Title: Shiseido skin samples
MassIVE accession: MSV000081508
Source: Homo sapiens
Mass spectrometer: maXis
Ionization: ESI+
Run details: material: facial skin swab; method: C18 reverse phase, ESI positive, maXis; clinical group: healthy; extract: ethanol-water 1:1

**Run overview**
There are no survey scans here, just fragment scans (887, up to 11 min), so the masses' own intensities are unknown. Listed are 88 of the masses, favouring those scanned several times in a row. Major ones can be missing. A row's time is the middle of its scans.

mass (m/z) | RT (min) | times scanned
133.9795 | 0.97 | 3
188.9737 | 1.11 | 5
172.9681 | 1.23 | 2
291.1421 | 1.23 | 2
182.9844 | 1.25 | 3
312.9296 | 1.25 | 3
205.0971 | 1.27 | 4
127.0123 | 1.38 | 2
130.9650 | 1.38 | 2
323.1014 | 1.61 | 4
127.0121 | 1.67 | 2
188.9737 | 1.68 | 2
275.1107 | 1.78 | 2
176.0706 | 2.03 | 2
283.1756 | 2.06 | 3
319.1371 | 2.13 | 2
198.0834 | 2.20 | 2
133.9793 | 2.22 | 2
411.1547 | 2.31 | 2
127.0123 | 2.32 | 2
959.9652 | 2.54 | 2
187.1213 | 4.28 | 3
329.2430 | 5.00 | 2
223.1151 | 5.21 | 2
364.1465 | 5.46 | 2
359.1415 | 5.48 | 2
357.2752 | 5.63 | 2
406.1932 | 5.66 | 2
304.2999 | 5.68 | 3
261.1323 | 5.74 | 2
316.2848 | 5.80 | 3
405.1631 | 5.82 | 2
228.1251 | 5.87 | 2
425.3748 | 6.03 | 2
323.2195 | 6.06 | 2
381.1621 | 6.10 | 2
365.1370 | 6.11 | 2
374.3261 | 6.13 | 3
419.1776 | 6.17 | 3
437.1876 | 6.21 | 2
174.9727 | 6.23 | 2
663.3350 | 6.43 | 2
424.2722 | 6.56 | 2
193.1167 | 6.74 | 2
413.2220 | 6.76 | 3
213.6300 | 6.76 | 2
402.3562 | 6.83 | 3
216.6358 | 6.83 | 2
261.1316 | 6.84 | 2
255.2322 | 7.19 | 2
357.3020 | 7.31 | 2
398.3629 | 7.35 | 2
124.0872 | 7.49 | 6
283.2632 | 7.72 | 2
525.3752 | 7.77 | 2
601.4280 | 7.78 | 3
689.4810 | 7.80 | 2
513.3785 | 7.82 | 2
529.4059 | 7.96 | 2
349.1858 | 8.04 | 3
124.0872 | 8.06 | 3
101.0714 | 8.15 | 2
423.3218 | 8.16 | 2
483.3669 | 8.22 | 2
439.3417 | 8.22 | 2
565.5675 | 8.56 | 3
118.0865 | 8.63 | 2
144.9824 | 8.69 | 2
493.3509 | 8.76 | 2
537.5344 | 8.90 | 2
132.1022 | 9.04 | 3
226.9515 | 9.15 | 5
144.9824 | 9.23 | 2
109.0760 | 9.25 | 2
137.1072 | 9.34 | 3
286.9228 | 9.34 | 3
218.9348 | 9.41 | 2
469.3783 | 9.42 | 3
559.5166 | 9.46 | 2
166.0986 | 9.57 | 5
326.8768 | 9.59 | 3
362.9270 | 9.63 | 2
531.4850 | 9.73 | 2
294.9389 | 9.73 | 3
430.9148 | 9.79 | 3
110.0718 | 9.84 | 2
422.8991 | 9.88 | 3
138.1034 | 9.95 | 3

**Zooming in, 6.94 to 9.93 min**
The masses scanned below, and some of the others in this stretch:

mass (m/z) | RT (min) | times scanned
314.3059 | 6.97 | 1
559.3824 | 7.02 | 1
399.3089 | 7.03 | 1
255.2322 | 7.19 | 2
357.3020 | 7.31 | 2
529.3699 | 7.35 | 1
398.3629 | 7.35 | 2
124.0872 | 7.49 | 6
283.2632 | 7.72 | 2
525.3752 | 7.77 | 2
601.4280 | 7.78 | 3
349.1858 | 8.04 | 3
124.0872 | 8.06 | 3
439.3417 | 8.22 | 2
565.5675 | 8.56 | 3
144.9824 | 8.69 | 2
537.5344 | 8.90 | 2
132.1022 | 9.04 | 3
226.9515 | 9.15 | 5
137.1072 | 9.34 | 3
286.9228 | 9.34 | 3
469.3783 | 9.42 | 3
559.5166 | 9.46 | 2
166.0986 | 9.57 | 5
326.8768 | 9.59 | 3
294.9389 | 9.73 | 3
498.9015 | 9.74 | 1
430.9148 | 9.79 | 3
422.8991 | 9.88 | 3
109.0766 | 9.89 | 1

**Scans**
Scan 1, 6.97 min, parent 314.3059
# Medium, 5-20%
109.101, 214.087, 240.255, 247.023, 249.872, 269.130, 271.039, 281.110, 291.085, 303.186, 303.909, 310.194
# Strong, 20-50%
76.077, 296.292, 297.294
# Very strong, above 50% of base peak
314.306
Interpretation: Best ion formula, uncertain: C19H40NO2+.

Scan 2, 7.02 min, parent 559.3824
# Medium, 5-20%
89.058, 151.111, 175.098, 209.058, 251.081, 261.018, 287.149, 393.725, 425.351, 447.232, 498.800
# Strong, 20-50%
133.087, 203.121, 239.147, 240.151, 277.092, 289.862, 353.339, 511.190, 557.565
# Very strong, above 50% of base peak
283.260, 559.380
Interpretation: The ion is C28H56NaO9+. Another ion of the same compound would help confirm this.

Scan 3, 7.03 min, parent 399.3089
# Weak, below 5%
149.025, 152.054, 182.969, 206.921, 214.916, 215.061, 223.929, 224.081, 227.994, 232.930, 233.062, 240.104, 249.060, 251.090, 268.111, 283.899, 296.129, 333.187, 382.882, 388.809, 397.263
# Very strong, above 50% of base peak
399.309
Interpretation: Best ion formula, uncertain: C21H44NaO5+. Another ion of the same compound would help confirm this.

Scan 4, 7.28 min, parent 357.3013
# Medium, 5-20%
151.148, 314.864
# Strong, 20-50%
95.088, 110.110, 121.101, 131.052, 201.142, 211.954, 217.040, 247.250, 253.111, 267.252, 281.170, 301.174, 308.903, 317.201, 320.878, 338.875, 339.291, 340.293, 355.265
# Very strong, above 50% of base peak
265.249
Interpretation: Best ion formula, uncertain: C21H41O4+. Some main peaks are unassigned, so the spectrum may be mixed.

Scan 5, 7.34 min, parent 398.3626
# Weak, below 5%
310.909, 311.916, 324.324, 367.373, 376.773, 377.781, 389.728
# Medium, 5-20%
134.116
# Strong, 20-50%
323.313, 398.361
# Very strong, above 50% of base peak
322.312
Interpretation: Best ion formula, uncertain: C24H48NO3+. A better scan would help confirm this. Estimated probability 0.74.

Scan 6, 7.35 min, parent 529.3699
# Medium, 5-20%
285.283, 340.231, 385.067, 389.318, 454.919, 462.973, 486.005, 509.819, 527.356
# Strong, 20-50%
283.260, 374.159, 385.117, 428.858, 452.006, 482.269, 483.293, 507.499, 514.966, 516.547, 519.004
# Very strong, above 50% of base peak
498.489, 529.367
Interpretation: Best ion formula, uncertain: C27H54NaO8+. Another ion of the same compound would help confirm this. Some main peaks are unassigned, so the spectrum may be mixed.

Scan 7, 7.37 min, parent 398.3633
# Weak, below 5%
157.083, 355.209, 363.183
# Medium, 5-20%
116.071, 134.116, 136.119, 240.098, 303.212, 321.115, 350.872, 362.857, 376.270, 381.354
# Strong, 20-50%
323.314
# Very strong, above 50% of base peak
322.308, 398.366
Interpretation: Best ion formula, uncertain: C24H48NO3+. Estimated probability 0.76.

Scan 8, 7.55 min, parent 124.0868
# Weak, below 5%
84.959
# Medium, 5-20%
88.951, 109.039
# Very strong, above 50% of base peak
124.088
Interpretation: Best ion formula, uncertain: C6H10N3+.

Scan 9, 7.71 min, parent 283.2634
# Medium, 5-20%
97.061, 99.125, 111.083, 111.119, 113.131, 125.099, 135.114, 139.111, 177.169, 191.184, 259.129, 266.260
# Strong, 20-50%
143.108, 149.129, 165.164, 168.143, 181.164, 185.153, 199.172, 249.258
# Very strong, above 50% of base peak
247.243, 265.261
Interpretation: Ion C18H35O2+, likely [M+H]+ of C18H34O2; structure open. Some main peaks are unassigned, so the spectrum may be mixed.

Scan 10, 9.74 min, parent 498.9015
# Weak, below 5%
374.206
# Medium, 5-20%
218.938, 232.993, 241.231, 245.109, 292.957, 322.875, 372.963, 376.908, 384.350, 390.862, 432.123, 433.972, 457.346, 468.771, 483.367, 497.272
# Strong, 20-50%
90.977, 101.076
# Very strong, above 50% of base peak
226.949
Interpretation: Reads as salt cluster ion. A better scan would help confirm this. Estimated probability 0.64.

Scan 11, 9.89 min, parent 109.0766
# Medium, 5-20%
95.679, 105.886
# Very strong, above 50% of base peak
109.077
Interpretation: Best ion formula, uncertain: C6H9N2+. May be an in-source fragment.

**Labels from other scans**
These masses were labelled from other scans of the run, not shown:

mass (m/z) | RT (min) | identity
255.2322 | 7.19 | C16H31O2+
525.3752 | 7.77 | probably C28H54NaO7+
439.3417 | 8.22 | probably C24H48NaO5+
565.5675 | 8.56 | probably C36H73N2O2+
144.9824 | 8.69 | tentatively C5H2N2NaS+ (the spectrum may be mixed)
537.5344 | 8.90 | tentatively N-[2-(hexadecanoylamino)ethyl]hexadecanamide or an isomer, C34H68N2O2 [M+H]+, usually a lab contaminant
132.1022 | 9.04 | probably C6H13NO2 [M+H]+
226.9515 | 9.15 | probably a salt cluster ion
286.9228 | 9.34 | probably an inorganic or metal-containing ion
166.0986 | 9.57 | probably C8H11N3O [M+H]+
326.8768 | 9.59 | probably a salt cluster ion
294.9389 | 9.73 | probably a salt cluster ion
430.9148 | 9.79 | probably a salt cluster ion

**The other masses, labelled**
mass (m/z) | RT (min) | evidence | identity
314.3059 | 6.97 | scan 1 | tentatively C19H40NO2+
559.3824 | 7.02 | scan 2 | probably C28H56NaO9+
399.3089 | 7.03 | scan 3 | tentatively C21H44NaO5+
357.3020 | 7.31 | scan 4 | tentatively C21H41O4+ (the spectrum may be mixed)
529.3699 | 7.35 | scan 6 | tentatively C27H54NaO8+ (the spectrum may be mixed)
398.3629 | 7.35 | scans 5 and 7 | tentatively C24H48NO3+
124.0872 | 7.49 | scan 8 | tentatively C6H10N3+
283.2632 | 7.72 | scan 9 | probably C18H34O2 [M+H]+ (the spectrum may be mixed)
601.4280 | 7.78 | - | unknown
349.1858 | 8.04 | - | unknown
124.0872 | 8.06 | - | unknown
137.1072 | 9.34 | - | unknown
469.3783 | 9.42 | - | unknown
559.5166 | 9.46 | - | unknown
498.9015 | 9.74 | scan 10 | probably a salt cluster ion
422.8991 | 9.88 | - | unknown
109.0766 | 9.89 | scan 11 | tentatively C6H9N2+